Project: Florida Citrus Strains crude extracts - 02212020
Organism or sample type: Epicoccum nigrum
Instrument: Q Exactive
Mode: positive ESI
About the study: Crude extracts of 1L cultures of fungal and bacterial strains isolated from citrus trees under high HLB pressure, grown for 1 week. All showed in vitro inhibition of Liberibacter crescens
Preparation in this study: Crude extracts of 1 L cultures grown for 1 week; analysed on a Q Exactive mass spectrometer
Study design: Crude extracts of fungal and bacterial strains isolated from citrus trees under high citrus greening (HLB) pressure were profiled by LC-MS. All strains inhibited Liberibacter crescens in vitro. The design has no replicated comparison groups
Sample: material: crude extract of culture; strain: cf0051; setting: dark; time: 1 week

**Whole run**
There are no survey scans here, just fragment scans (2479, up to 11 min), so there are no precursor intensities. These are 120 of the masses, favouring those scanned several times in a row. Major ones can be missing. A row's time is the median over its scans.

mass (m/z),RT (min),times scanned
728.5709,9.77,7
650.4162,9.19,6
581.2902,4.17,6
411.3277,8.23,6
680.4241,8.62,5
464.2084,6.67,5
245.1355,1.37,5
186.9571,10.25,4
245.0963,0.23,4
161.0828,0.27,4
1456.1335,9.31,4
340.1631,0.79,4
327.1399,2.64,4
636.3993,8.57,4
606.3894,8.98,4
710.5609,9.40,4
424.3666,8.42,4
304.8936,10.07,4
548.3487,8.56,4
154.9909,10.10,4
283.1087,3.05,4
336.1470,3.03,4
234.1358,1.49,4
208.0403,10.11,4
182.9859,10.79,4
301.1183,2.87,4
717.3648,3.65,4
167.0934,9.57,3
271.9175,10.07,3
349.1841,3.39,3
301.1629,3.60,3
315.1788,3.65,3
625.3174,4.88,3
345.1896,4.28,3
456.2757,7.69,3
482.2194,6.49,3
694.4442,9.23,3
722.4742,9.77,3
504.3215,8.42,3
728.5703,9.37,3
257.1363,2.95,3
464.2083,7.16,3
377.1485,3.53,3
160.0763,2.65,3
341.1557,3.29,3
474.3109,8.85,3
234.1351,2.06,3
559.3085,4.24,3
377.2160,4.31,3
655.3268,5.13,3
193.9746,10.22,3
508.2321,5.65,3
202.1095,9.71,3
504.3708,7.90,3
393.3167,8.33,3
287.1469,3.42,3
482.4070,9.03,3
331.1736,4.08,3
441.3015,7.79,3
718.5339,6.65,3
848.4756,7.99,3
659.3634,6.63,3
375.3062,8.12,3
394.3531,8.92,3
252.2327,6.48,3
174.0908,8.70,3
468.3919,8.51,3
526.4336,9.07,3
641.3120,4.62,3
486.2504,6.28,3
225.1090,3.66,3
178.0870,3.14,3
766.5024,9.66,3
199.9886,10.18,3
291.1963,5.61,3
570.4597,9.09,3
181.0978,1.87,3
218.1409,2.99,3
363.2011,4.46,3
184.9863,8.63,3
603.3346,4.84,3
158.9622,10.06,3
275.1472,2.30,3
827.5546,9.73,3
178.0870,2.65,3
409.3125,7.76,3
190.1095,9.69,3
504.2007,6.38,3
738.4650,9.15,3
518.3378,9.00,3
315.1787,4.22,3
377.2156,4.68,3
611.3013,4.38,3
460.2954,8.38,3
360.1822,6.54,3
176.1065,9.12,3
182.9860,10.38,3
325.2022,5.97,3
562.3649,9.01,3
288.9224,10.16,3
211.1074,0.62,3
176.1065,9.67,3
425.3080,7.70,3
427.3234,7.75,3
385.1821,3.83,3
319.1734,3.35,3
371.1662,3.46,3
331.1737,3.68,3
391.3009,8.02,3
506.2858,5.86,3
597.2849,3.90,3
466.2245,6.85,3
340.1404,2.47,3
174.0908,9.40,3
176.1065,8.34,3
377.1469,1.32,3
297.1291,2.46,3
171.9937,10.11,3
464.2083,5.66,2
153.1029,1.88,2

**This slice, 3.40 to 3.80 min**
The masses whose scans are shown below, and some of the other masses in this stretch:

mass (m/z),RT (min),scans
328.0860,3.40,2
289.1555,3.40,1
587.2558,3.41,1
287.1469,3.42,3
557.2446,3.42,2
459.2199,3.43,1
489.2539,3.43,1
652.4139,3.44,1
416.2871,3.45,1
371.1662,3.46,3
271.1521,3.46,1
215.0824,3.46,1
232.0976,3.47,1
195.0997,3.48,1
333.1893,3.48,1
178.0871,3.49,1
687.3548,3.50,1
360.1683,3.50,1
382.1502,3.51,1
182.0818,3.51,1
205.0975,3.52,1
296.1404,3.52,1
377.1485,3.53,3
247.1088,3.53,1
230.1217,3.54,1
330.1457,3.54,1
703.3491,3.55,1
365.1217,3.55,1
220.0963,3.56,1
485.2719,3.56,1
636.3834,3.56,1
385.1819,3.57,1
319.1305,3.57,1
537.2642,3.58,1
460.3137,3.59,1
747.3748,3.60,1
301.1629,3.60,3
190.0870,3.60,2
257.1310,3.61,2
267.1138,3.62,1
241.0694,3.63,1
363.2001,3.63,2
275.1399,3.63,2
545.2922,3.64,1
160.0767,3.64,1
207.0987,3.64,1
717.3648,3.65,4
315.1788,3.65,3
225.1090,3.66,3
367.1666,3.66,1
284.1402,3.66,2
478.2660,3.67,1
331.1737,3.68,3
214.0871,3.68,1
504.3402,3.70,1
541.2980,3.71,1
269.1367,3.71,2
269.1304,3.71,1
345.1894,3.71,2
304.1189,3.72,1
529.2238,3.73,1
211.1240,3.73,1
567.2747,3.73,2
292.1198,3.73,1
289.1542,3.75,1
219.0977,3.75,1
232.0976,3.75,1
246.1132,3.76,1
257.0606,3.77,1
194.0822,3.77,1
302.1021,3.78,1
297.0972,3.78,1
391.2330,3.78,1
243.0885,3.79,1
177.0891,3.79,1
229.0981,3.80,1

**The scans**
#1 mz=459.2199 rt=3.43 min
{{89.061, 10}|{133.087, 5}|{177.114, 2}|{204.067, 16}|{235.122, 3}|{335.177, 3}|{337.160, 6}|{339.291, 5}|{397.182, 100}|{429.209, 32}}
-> Losses from the precursor: CH2O to 429.209. Low-mass fragments fit 133.087 C6H13O3+, 89.061 C4H9O2+.

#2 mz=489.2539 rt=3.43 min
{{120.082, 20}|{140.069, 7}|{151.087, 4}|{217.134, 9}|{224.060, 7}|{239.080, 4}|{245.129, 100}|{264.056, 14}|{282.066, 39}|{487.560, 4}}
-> Best ion formula, uncertain: C28H33N4O4+. This scan alone may not settle the call.
Fragment ions:
- 120.082 C8H10N+
- 217.134 C13H17N2O+
- 245.129 C14H17N2O2+
- 282.066 C15H10N2O4+•

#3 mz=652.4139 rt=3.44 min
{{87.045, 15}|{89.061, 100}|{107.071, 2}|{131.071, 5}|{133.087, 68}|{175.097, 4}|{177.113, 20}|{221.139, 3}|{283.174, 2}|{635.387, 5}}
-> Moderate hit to HO-PEG14-OH, OCCOCCOCCOCCOCCOCCOCCOCCOCCOCCOCCOCCOCCOCCO; C28H58O15 as [M+NH4]+. The formula is firmer than the structure.
Fragment ions:
- 87.045 C4H7O2+
- 89.061 C4H9O2+
- 131.071 C6H11O3+
- 133.087 C6H13O3+
- 175.097 C8H15O4+
- 177.113 C8H17O4+
- 221.139 C10H21O5+
- 635.387 C28H59O15+ loss of NH3

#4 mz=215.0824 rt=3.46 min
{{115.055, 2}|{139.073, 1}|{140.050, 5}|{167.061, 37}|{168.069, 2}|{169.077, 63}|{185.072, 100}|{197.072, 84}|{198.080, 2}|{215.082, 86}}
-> Ion C12H11N2O2+, likely [M+H]+ of C12H10N2O2; structure open.
Fragment ions:
- 140.050 C10H6N+ loss of C2H5NO2
- 167.061 C11H7N2+ loss of CH4O2
- 169.077 C11H9N2+ loss of CH2O2
- 185.072 C11H9N2O+ loss of CH2O
- 197.072 C12H9N2O+ loss of H2O
- 215.082 C12H11N2O2+ (precursor)

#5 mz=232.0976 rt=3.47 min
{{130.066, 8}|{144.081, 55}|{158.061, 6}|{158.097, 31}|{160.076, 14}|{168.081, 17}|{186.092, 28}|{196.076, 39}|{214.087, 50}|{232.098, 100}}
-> Ion C13H14NO3+, likely [M+H]+ of C13H13NO3; structure open.
Fragment ions:
- 130.066 C9H8N+ loss of C4H6O3
- 144.081 C10H10N+ loss of C3H4O3
- 158.061 C10H8NO+ loss of C3H6O2
- 158.097 C11H12N+ loss of C2H2O3
- 160.076 C10H10NO+ loss of C3H4O2
- 168.081 C12H10N+ loss of CH2O2 + H2O
- 186.092 C12H12NO+ loss of CH2O2
- 196.076 C13H10NO+ loss of 2 H2O
- 214.087 C13H12NO2+ loss of H2O
- 232.098 C13H14NO3+ (precursor)

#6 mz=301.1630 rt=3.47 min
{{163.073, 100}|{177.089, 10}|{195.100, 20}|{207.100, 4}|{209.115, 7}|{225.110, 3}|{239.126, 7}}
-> Ion C11H21N6O4+, likely [M+H]+ of C11H20N6O4; structure open.
Chance of each structure:
- 18% COCNc1nc(N(CO)COC)nc(N(CO)COC)n1 as [M+H-H2O]+
- 7% COCNc1nc(NC(C)=O)nc(N(COC)COC)n1 as [M+H]+
- 6% COCN(CO)c1nc(NCO)nc(N(COC)COC)n1 as [M+H-H2O]+
- 4% COCNc1nc(N(C)COC)nc(N(C=O)COC)n1 as [M+H]+
- 65% something else
Fragment ions:
- 163.073 C6H7N6+
- 195.100 C7H11N6O+ loss of C4H10O3
- 207.100 C8H11N6O+
- 209.115 C8H13N6O+ loss of C3H8O3
- 239.126 C9H15N6O2+ loss of C2H6O2

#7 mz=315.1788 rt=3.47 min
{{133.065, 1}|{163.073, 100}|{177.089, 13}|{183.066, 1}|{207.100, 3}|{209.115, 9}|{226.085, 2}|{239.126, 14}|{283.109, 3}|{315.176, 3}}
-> The ion is C12H23N6O4+. This ion alone may not settle the call.
Fragment ions:
- 163.073 C6H7N6+
- 209.115 C8H13N6O+ loss of C4H10O3
- 239.126 C9H15N6O2+ loss of C3H8O2
- 315.176 C12H23N6O4+ (precursor)

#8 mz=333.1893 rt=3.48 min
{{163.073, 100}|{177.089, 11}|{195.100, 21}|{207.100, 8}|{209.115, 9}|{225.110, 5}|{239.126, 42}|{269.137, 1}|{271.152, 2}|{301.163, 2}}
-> Ion C12H25N6O5+, likely [M+H]+ of C12H24N6O5; structure open.
Chance of each structure for C12H24N6O5 [M+H]+:
- 47% COCN(COC)c1nc(NCO)nc(N(COC)COC)n1
- 30% COCNc1nc(N(CO)COC)nc(N(COC)COC)n1
- 23% something else
Fragment ions:
- 163.073 C6H7N6+
- 177.089 C7H9N6+
- 207.100 C7H15N2O5+ loss of C5H10N4
- 209.115 C7H17N2O5+ loss of C5H8N4
- 239.126 C9H15N6O2+

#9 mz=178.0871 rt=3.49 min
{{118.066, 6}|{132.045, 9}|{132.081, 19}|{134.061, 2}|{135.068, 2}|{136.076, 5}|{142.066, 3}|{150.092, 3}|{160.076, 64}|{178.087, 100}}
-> The ion is C10H12NO2+.
Fragment ions:
- 118.066 C8H8N+ loss of C2H4O2
- 132.045 C8H6NO+ loss of C2H6O
- 132.081 C9H10N+ loss of CH2O2
- 136.076 C8H10NO+ loss of C2H2O
- 142.066 C10H8N+ loss of 2 H2O
- 150.092 C9H12NO+ loss of CO
- 160.076 C10H10NO+ loss of H2O
- 178.087 C10H12NO2+ (precursor)

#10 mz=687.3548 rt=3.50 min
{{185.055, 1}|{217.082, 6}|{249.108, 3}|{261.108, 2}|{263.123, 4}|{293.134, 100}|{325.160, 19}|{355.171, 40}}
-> Comes out with scan 8, and together they fit one molecule, C12H24N6O5, as [M+H]+ there and [2M+Na]+ here. The ion is then C24H48N12NaO10+.

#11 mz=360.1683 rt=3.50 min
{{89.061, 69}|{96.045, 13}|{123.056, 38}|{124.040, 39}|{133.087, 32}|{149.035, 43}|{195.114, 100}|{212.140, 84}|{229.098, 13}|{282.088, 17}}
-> Low-mass fragments fit 133.087 C6H13O3+, 124.040 C6H6NO2+, 123.056 C6H7N2O+, 96.045 C5H6NO+, 89.061 C4H9O2+. Possible markers: 133.087 (polyethylene glycol unit), 89.061 (polyethylene glycol unit). Ranked ion formulas (unconfirmed): C17H22N5O4+ 0.38.

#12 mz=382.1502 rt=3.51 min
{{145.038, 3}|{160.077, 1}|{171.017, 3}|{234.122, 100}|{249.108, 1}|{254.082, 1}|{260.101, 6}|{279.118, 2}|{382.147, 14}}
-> Best ion formula, uncertain: C17H21N5NaO4+.
Fragment ions:
- 234.122 C10H17N3NaO2+ loss of C7H4N2O2
- 260.101 C11H15N3NaO3+ loss of C6H6N2O
- 382.147 C17H21N5NaO4+ (precursor)

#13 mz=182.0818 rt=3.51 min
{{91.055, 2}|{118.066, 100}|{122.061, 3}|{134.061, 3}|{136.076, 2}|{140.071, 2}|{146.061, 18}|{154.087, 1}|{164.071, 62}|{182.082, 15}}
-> Ion C9H12NO3+, likely [M+H]+ of C9H11NO3; structure open.
Chance of each structure for C9H11NO3 [M+H]+:
- 13% Threo-3-Phenylserine, NC(C(=O)O)C(O)c1ccccc1
- 87% something else
Fragment ions:
- 118.066 C8H8N+ loss of CH2O2 + H2O
- 146.061 C9H8NO+ loss of 2 H2O
- 164.071 C9H10NO2+ loss of H2O
- 182.082 C9H12NO3+ (precursor)

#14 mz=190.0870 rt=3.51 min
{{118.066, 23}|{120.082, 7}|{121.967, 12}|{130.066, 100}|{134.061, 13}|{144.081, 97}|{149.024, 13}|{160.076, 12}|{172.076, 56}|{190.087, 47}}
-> Ion C11H12NO2+, likely [M+H]+ of C11H11NO2; structure open. Likely class: Indoles and derivatives.
Chance of each structure for C11H11NO2 [M+H]+:
- 25% 2-hydroxy-3-(1H-indol-3-yl)propanal, O=CC(O)Cc1c[nH]c2ccccc12
- 5% 2-hydroxy-3-(1H-indol-2-yl)propanal, O=CC(O)Cc1cc2ccccc2[nH]1
- 70% something else
Fragment ions:
- 118.066 C8H8N+ loss of C3H4O2
- 120.082 C8H10N+ loss of C3H2O2
- 130.066 C9H8N+ loss of C2H4O2
- 134.061 C8H8NO+ loss of C3H4O
- 144.081 C10H10N+ loss of CH2O2
- 160.076 C10H10NO+ loss of CH2O
- 172.076 C11H10NO+ loss of H2O
- 190.087 C11H12NO2+ (precursor)

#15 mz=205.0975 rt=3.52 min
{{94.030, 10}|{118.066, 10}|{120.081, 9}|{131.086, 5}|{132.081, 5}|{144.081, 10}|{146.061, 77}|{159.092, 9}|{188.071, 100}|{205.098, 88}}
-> Tentative: Tryptophan (C11H12N2O2, [M+H]+), NC(Cc1c[nH]c2ccccc12)C(=O)O, or a close isomer. Could also be O=C(O)CNCc1c[nH]c2ccccc12. Class: Organoheterocyclic compounds > Indoles and derivatives.
Fragment ions:
- 118.066 C8H8N+ loss of C3H5NO2
- 132.081 C9H10N+ loss of C2H3NO2
- 144.081 C10H10N+ loss of CH3NO2
- 146.061 C9H8NO+ loss of C2H5NO
- 159.092 C10H11N2+ loss of CH2O2
- 188.071 C11H10NO2+ loss of NH3
- 205.098 C11H13N2O2+ (precursor)

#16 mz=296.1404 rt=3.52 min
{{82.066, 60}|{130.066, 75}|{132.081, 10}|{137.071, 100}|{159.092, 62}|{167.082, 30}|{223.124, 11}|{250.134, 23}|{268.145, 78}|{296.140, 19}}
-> Ion C17H18N3O2+, likely [M+H]+ of C17H17N3O2; structure open.
Fragment ions:
- 82.066 C5H8N+
- 130.066 C9H8N+ loss of C8H10N2O2
- 132.081 C9H10N+ loss of C8H8N2O2
- 137.071 C7H9N2O+ loss of C10H9NO
- 159.092 C10H11N2+ loss of C7H7NO2
- 167.082 C8H11N2O2+ loss of C9H7N
- 223.124 C15H15N2+ loss of C2H3NO2
- 250.134 C16H16N3+ loss of CH2O2
- 268.145 C16H18N3O+ loss of CO
- 296.140 C17H18N3O2+ (precursor)

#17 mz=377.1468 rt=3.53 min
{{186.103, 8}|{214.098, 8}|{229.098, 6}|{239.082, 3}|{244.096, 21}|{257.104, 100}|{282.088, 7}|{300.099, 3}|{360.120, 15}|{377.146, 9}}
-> [M+H]+ of C17H20N4O6, probably Riboflavin, Cc1cc2nc3c(=O)[nH]c(=O)nc-3n(CC(O)C(O)C(O)CO)c2cc1C. Likely class: Pteridines and derivatives.
Chance of each structure for C17H20N4O6 [M+H]+:
- 81% Riboflavin, Cc1cc2nc3c(=O)[nH]c(=O)nc-3n(CC(O)C(O)C(O)CO)c2cc1C
- 19% something else
Fragment ions:
- 186.103 C11H12N3+ loss of C6H9NO6
- 214.098 C12H12N3O+ loss of C5H9NO5
- 229.098 C13H13N2O2+ loss of C4H8N2O4
- 282.088 C15H12N3O3+
- 360.120 C17H18N3O6+ loss of NH3
- 377.146 C17H21N4O6+ (precursor)

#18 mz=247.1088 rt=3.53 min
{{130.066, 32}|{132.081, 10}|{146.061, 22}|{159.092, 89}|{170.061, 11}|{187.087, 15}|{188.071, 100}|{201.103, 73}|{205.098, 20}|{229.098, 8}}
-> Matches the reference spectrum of N-Acetyltryptophan. Formula C13H14N2O3, ion [M+H]+, structure CC(=O)NC(Cc1c[nH]c2ccccc12)C(=O)O. Compound class: Organic acids and derivatives / Carboxylic acids and derivatives.
Fragment ions:
- 130.066 C9H8N+ indolylmethyl (quinolinium)
- 132.081 C9H10N+ loss of C4H5NO3
- 146.061 C9H8NO+ loss of C4H7NO2
- 159.092 C10H11N2+ tryptophan immonium
- 170.061 C11H8NO+ loss of C2H7NO2
- 187.087 C11H11N2O+ loss of C2H4O2
- 188.071 C11H10NO2+ loss of C2H5NO
- 201.103 C12H13N2O+ loss of CH2O2
- 205.098 C11H13N2O2+ loss of C2H2O
- 229.098 C13H13N2O2+ loss of H2O

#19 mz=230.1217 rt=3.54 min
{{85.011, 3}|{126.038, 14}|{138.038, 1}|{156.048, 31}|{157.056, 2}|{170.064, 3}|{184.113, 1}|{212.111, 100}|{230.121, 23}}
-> The ion is C11H20NO2S+.
Fragment ions:
- 126.038 C6H8NS+ loss of C5H12O2
- 156.048 C7H10NOS+ loss of C4H10O
- 212.111 C11H18NOS+ loss of H2O
- 230.121 C11H20NO2S+ (precursor)

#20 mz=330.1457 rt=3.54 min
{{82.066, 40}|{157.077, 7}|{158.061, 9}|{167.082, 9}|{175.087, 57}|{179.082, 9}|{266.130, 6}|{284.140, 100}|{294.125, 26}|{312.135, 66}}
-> Ion C17H20N3O4+, likely [M+H]+ of C17H19N3O4; structure open.
Fragment ions:
- 82.066 C5H8N+
- 157.077 C10H9N2+ loss of C7H11NO4
- 158.061 C10H8NO+ loss of C7H12N2O3
- 167.082 C8H11N2O2+ loss of C9H9NO2
- 175.087 C10H11N2O+ loss of C7H9NO3
- 179.082 C9H11N2O2+ loss of C8H9NO2
- 266.130 C16H16N3O+ loss of CH2O2 + H2O
- 284.140 C16H18N3O2+ loss of CH2O2
- 294.125 C17H16N3O2+ loss of 2 H2O
- 312.135 C17H18N3O3+ loss of H2O

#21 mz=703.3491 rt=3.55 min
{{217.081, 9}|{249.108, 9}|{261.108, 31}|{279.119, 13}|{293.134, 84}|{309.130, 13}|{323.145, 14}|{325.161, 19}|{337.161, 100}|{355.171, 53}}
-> Ranked ion formulas (unconfirmed): C40H46F3N4O4+ 0.83. The first would be C40H45F3N4O4 as [M+H]+. Assuming C40H46F3N4O4+: assigned product ions: 261.108 C8H16F3N2O4+, 249.108 C18H14F+, 217.081 C6H12F3N2O3+.

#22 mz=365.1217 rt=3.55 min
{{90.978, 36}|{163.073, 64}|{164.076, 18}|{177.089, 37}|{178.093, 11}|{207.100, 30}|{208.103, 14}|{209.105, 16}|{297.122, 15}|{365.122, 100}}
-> Best ion formula, uncertain: C16H22NaO8+.

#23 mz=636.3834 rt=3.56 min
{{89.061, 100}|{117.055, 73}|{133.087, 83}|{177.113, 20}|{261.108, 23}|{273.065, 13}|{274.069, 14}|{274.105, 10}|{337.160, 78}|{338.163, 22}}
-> [M+NH4]+ of C27H54O15; best candidate, uncertain: O=C(O)CCOCCOCCOCCOCCOCCOCCOCCOCCOCCOCCOCCOCCO.
Chance of each structure for C27H54O15 [M+NH4]+:
- 52% O=C(O)CCOCCOCCOCCOCCOCCOCCOCCOCCOCCOCCOCCOCCO
- 48% something else
Fragment ions:
- 89.061 C4H9O2+
- 117.055 C5H9O3+
- 133.087 C6H13O3+
- 177.113 C8H17O4+
- 273.065 C14H11NO5+•
- 274.069 C11H14O8+•
- 337.160 C25H21O+

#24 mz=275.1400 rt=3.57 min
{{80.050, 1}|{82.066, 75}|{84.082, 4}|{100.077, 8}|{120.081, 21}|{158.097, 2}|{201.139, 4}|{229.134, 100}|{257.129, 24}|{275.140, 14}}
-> Ion C15H19N2O3+, likely [M+H]+ of C15H18N2O3; structure open. Likely class: Carboxylic acids and derivatives.
Fragment ions:
- 82.066 C5H8N+ loss of C10H11NO3
- 100.077 C5H10NO+ loss of C10H9NO2
- 120.081 C8H10N+ loss of C7H9NO3
- 229.134 C14H17N2O+ loss of CH2O2
- 257.129 C15H17N2O2+ loss of H2O
- 275.140 C15H19N2O3+ (precursor)

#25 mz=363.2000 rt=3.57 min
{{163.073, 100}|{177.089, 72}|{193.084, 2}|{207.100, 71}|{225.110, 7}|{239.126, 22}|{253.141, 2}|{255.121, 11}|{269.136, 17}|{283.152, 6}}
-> Ion C13H27N6O6+, likely [M+H]+ of C13H26N6O6; structure open. Likely class: Organonitrogen compounds.
Chance of each structure for C13H26N6O6 [M+H]+:
- 46% COCN(CO)c1nc(N(CO)COC)nc(N(COC)COC)n1
- 23% COCN(COC)c1nc(N(CO)CO)nc(N(COC)COC)n1
- 31% something else
Fragment ions:
- 207.100 C7H15N2O5+ loss of C6H12N4O
- 225.110 C7H17N2O6+ loss of C6H10N4
- 239.126 C8H19N2O6+ loss of C5H8N4
- 269.136 C10H17N6O3+
- 283.152 C11H19N6O3+

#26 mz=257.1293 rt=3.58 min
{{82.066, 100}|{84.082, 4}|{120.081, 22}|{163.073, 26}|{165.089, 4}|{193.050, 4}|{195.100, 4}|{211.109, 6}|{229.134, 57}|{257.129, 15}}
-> The ion is C15H17N2O2+. Likely class: Carboxylic acids and derivatives.
Fragment ions:
- 82.066 C5H8N+ loss of C10H9NO2
- 120.081 C8H10N+ loss of C7H7NO2
- 229.134 C14H17N2O+ loss of CO
- 257.129 C15H17N2O2+ (precursor)

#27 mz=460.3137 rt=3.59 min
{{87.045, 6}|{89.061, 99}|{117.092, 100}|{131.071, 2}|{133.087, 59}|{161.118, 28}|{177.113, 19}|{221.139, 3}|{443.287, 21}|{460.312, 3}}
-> [M+NH4]+ of C20H42O10, probably PEG-10EO, CCOCCOCCOCCOCCOCCOCCOCCOCCOCCO. Likely class: Organooxygen compounds.
Chance of each structure for C20H42O10 [M+NH4]+:
- 73% PEG-10EO, CCOCCOCCOCCOCCOCCOCCOCCOCCOCCO
- 27% something else
Fragment ions:
- 87.045 C4H7O2+
- 89.061 C4H9O2+
- 117.092 C6H13O2+
- 133.087 C6H13O3+
- 161.118 C8H17O3+
- 177.113 C8H17O4+
- 443.287 C20H43O10+ loss of NH3
- 460.312 C20H46NO10+ (precursor)

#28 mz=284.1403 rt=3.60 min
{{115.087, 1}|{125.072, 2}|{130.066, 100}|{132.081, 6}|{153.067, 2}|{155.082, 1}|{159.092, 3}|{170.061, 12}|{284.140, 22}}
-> C16H17N3O2, seen as [M+H]+. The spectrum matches cyclo(L-Trp-L-Pro), O=C1NC(Cc2c[nH]c3ccccc23)C(=O)N2CCCC12 (MSI level 2). (Organic acids and derivatives > Carboxylic acids and derivatives).
Fragment ions:
- 115.087 C5H11N2O+ loss of C11H7NO
- 125.072 C6H9N2O+ loss of C10H9NO
- 130.066 C9H8N+ indolylmethyl (quinolinium)
- 132.081 C9H10N+ loss of C7H8N2O2
- 153.067 C7H9N2O2+ loss of C9H9N
- 155.082 C7H11N2O2+ loss of C9H7N
- 159.092 C10H11N2+ tryptophan immonium
- 170.061 C11H8NO+ loss of C5H10N2O
- 284.140 C16H18N3O2+ (precursor)

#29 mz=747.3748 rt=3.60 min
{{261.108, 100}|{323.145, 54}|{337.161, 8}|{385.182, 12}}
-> Best ion formula, uncertain: C26H52N12NaO12+.

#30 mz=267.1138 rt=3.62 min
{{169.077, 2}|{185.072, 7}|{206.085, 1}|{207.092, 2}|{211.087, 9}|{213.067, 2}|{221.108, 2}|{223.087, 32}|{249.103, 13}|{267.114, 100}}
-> The ion is C16H15N2O2+.
Fragment ions:
- 169.077 C11H9N2+ loss of C5H6O2
- 185.072 C11H9N2O+ loss of C5H6O
- 207.092 C14H11N2+ loss of C2H4O2
- 211.087 C13H11N2O+ loss of C3H4O
- 213.067 C12H9N2O2+ loss of C4H6
- 221.108 C15H13N2+ loss of CH2O2
- 223.087 C14H11N2O+ loss of C2H4O
- 249.103 C16H13N2O+ loss of H2O
- 267.114 C16H15N2O2+ (precursor)

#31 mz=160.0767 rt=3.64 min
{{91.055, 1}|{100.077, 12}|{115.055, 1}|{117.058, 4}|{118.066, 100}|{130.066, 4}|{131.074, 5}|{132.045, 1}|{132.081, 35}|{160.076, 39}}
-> The ion is C10H10NO+. Likely class: Indoles and derivatives.
Fragment ions:
- 118.066 C8H8N+ loss of C2H2O
- 132.081 C9H10N+ loss of CO
- 160.076 C10H10NO+ (precursor)

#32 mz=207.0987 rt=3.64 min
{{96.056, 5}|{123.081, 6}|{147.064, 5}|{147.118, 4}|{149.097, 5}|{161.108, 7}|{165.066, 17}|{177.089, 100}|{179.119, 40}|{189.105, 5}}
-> Losses from the precursor: CH2O to 177.089. Low-mass fragments fit 161.108 C10H13N2+, 123.081 C8H11O+, 96.056 C4H6N3+.

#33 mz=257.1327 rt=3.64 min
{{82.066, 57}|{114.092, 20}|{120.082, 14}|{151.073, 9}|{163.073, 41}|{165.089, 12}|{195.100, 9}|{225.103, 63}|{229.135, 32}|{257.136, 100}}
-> Low-mass fragments fit 120.082 C8H10N+, 114.092 C6H12NO+, 82.066 C5H8N+. Possible markers: 120.082 (phenylalanine immonium).

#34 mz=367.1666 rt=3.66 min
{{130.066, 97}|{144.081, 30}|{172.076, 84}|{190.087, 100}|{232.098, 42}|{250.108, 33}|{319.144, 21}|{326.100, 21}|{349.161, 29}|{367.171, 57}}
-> Ion C21H23N2O4+, likely [M+H]+ of C21H22N2O4; structure open. Likely class: Indoles and derivatives.
Chance of each structure for C21H22N2O4 [M+H]+:
- 18% 5,5-bis(1H-indol-3-yl)pentane-1,2,3,4-tetrol, OCC(O)C(O)C(O)C(c1c[nH]c2ccccc12)c1c[nH]c2ccccc12
- 13% OCCc1c(C(c2c[nH]c3ccccc23)C(O)CO)[nH]c2ccc(O)cc12 (in silico)
- 69% something else
Fragment ions:
- 130.066 C9H8N+
- 144.081 C10H10N+
- 172.076 C11H10NO+ loss of C10H13NO3
- 190.087 C11H12NO2+ loss of C10H11NO2
- 232.098 C13H14NO3+ loss of C8H9NO
- 250.108 C13H16NO4+ loss of C8H7N
- 367.171 C21H23N2O4+ (precursor)

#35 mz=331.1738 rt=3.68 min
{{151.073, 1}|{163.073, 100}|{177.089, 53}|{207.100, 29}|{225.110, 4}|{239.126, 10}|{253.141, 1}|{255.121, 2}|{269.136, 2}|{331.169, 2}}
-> Best ion formula, uncertain: C12H23N6O5+.
Chance of each structure:
- 8% COCN(COC)c1nc(NC=O)nc(N(COC)COC)n1 as [M+H]+
- 6% COCN(CO)c1nc(N(CO)COC)nc(N(CO)COC)n1 as [M+H-H2O]+
- 3% COCN(CO)c1nc(N(CO)CO)nc(N(COC)COC)n1 as [M+H-H2O]+
- 83% something else
Fragment ions:
- 207.100 C7H15N2O5+ loss of C5H8N4
- 225.110 C8H13N6O2+ loss of C4H10O3
- 239.126 C9H15N6O2+ loss of C3H8O3

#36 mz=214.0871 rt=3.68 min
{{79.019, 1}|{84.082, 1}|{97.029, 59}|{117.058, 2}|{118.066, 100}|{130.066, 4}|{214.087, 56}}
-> The ion is C13H12NO2+.
Fragment ions:
- 97.029 C5H5O2+ loss of C8H7N
- 118.066 C8H8N+ loss of C5H4O2
- 130.066 C9H8N+ loss of C4H4O2
- 214.087 C13H12NO2+ (precursor)

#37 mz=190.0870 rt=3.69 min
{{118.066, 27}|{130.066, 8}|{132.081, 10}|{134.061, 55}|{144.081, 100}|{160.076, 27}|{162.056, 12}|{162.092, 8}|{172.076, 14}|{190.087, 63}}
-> The ion is C11H12NO2+.
Fragment ions:
- 118.066 C8H8N+ loss of C3H4O2
- 130.066 C9H8N+ loss of C2H4O2
- 132.081 C9H10N+ loss of C2H2O2
- 134.061 C8H8NO+ loss of C3H4O
- 144.081 C10H10N+ loss of CH2O2
- 160.076 C10H10NO+ loss of CH2O
- 162.056 C9H8NO2+ loss of C2H4
- 162.092 C10H12NO+ loss of CO
- 172.076 C11H10NO+ loss of H2O
- 190.087 C11H12NO2+ (precursor)

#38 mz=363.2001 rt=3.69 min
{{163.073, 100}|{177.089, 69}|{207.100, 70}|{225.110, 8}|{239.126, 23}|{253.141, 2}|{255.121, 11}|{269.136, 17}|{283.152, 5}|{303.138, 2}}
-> Ion C13H27N6O6+, likely [M+H]+ of C13H26N6O6; structure open. Likely class: Organonitrogen compounds.
Chance of each structure for C13H26N6O6 [M+H]+:
- 46% COCN(CO)c1nc(N(CO)COC)nc(N(COC)COC)n1
- 23% COCN(COC)c1nc(N(CO)CO)nc(N(COC)COC)n1
- 31% something else
Fragment ions:
- 207.100 C7H15N2O5+ loss of C6H12N4O
- 225.110 C7H17N2O6+ loss of C6H10N4
- 239.126 C8H19N2O6+ loss of C5H8N4
- 269.136 C10H17N6O3+
- 283.152 C11H19N6O3+

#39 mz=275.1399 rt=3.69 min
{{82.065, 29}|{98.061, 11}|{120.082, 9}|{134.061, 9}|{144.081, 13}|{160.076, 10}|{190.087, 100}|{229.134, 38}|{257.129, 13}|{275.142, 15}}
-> Ion C15H19N2O3+, likely [M+H]+ of C15H18N2O3; structure open.
Fragment ions:
- 82.065 C5H8N+ loss of C10H11NO3
- 98.061 C5H8NO+ loss of C10H11NO2
- 120.082 C8H10N+ loss of C7H9NO3
- 134.061 C8H8NO+ loss of C7H11NO2
- 144.081 C10H10N+ loss of C5H9NO3
- 160.076 C10H10NO+ loss of C5H9NO2
- 190.087 C11H12NO2+ loss of C4H7NO
- 229.134 C14H17N2O+ loss of CH2O2
- 257.129 C15H17N2O2+ loss of H2O
- 275.142 C15H19N2O3+ (precursor)

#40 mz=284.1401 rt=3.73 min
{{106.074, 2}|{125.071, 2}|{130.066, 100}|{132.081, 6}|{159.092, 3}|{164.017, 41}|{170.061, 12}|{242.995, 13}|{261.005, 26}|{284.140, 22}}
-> [M+H]+ of C16H17N3O2; a weak lead is cyclo(L-Trp-L-Pro), O=C1NC(Cc2c[nH]c3ccccc23)C(=O)N2CCCC12 or something close to it. Likely class: Carboxylic acids and derivatives.
Fragment ions:
- 130.066 C9H8N+ loss of C7H10N2O2
- 132.081 C9H10N+ loss of C7H8N2O2
- 170.061 C11H8NO+ loss of C5H10N2O
- 284.140 C16H18N3O2+ (precursor)

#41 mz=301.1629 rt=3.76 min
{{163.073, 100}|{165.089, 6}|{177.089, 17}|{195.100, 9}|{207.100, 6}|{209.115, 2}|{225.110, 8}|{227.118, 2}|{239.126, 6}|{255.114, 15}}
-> Ion C11H21N6O4+, likely [M+H]+ of C11H20N6O4; structure open.
Chance of each structure:
- 18% COCNc1nc(N(CO)COC)nc(N(CO)COC)n1 as [M+H-H2O]+
- 7% COCNc1nc(NC(C)=O)nc(N(COC)COC)n1 as [M+H]+
- 6% COCN(CO)c1nc(NCO)nc(N(COC)COC)n1 as [M+H-H2O]+
- 4% COCNc1nc(N(C)COC)nc(N(C=O)COC)n1 as [M+H]+
- 65% something else
Fragment ions:
- 165.089 C6H9N6+ loss of C5H12O4
- 177.089 C6H13N2O4+ loss of C5H8N4
- 195.100 C7H11N6O+ loss of C4H10O3
- 207.100 C8H11N6O+
- 225.110 C8H13N6O2+ loss of C3H8O2
- 239.126 C9H15N6O2+ loss of C2H6O2

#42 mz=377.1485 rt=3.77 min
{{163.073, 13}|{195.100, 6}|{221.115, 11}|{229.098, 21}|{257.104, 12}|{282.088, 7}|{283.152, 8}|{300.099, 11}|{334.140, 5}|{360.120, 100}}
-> The ion is C17H21N4O6+.
Fragment ions:
- 163.073 C5H11N2O4+
- 229.098 C13H13N2O2+ loss of C4H8N2O4
- 282.088 C15H12N3O3+
- 300.099 C15H14N3O4+ loss of C2H7NO2
- 360.120 C17H18N3O6+ loss of NH3

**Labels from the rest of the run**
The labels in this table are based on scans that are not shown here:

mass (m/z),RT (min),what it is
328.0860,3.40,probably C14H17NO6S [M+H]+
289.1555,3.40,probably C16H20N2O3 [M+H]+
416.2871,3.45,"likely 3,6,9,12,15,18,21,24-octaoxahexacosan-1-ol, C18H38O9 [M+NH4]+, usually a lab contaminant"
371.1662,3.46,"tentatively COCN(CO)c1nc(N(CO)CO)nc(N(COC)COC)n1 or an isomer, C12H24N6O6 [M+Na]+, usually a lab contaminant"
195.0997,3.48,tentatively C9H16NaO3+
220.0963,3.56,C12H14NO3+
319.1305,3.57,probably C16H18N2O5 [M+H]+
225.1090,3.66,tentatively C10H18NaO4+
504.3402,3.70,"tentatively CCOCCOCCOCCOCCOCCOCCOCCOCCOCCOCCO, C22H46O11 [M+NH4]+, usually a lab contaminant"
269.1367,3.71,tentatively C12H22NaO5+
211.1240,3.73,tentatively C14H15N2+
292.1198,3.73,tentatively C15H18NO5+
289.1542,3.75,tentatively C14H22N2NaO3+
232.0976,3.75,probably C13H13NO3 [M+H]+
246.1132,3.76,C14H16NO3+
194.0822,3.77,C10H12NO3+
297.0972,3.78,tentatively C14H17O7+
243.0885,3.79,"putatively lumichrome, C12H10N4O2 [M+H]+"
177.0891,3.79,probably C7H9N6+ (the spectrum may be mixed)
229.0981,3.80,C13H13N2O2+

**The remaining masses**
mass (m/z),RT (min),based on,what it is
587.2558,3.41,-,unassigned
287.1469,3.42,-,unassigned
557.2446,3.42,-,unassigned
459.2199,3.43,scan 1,unassigned
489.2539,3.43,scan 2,tentatively C28H33N4O4+
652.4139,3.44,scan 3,"tentatively HO-PEG14-OH or an isomer, C28H58O15 [M+NH4]+, usually a lab contaminant"
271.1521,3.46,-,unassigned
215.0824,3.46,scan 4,probably C12H10N2O2 [M+H]+
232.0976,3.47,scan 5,probably C13H13NO3 [M+H]+
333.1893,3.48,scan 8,probably C12H24N6O5 [M+H]+
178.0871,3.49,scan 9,C10H12NO2+
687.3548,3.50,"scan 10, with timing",probably [2M+Na]+ of the molecule that gives 333.1893 (C12H24N6O5)
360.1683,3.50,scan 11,unassigned
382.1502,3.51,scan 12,tentatively C17H21N5NaO4+
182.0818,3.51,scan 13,probably C9H11NO3 [M+H]+
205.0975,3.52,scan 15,"tentatively Tryptophan or an isomer, C11H12N2O2 [M+H]+"
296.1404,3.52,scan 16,probably C17H17N3O2 [M+H]+
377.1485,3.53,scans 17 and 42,"likely Riboflavin, C17H20N4O6 [M+H]+"
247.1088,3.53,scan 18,"putatively N-Acetyltryptophan, C13H14N2O3 [M+H]+"
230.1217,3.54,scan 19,C11H20NO2S+
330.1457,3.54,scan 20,probably C17H19N3O4 [M+H]+
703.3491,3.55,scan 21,unassigned
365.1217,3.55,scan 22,tentatively C16H22NaO8+
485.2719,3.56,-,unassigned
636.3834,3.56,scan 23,"tentatively O=C(O)CCOCCOCCOCCOCCOCCOCCOCCOCCOCCOCCOCCOCCO, C27H54O15 [M+NH4]+, usually a lab contaminant"
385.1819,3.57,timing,probably [M+Na]+ of the molecule that gives 363.2001 (C13H26N6O6)
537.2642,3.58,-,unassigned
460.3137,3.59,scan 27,"likely PEG-10EO, C20H42O10 [M+NH4]+, usually a lab contaminant"
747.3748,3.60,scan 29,tentatively C26H52N12NaO12+
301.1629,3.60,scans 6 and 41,probably C11H20N6O4 [M+H]+
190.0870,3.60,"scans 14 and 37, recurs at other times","probably C11H11NO2 [M+H]+ (perhaps background, or a peak's tail)"
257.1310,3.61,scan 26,C15H17N2O2+
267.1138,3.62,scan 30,C16H15N2O2+
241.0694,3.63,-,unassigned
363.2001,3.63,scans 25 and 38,probably C13H26N6O6 [M+H]+
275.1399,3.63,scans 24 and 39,probably C15H18N2O3 [M+H]+
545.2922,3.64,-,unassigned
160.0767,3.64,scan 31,C10H10NO+
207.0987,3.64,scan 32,unassigned
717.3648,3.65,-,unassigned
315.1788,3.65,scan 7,probably C12H23N6O4+
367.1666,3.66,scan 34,probably C21H22N2O4 [M+H]+
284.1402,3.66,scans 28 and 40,"putatively cyclo(L-Trp-L-Pro), C16H17N3O2 [M+H]+"
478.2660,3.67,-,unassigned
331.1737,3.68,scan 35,tentatively C12H23N6O5+
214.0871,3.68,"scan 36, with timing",probably [M+H-H2O]+ of the molecule that gives 232.0976 (C13H13NO3)
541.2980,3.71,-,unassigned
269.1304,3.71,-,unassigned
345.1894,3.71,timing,probably [M+H-H2O]+ of the molecule that gives 363.2001 (C13H26N6O6)
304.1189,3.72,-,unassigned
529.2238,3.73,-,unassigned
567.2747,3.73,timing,probably [2M+H]+ of the molecule that gives 284.1402 (putatively cyclo(L-Trp-L-Pro))
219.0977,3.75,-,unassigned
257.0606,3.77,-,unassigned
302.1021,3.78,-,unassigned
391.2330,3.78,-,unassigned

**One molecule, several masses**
- At 3.48 min, 2 masses probably come from one molecule, C12H24N6O5: 333.1893 [M+H]+ and 687.3548 [2M+Na]+.
- At 3.63 min, 3 masses probably come from one molecule, C13H26N6O6: 363.2001 [M+H]+, 385.1819 [M+Na]+ and 345.1894 [M+H-H2O]+.
- At 3.66 min, 2 masses probably come from one molecule, putatively cyclo(L-Trp-L-Pro) (C16H17N3O2): 284.1402 [M+H]+ and 567.2747 [2M+H]+.
- At 3.75 min, 2 masses probably come from one molecule, C13H13NO3: 232.0976 [M+H]+ and 214.0871 [M+H-H2O]+.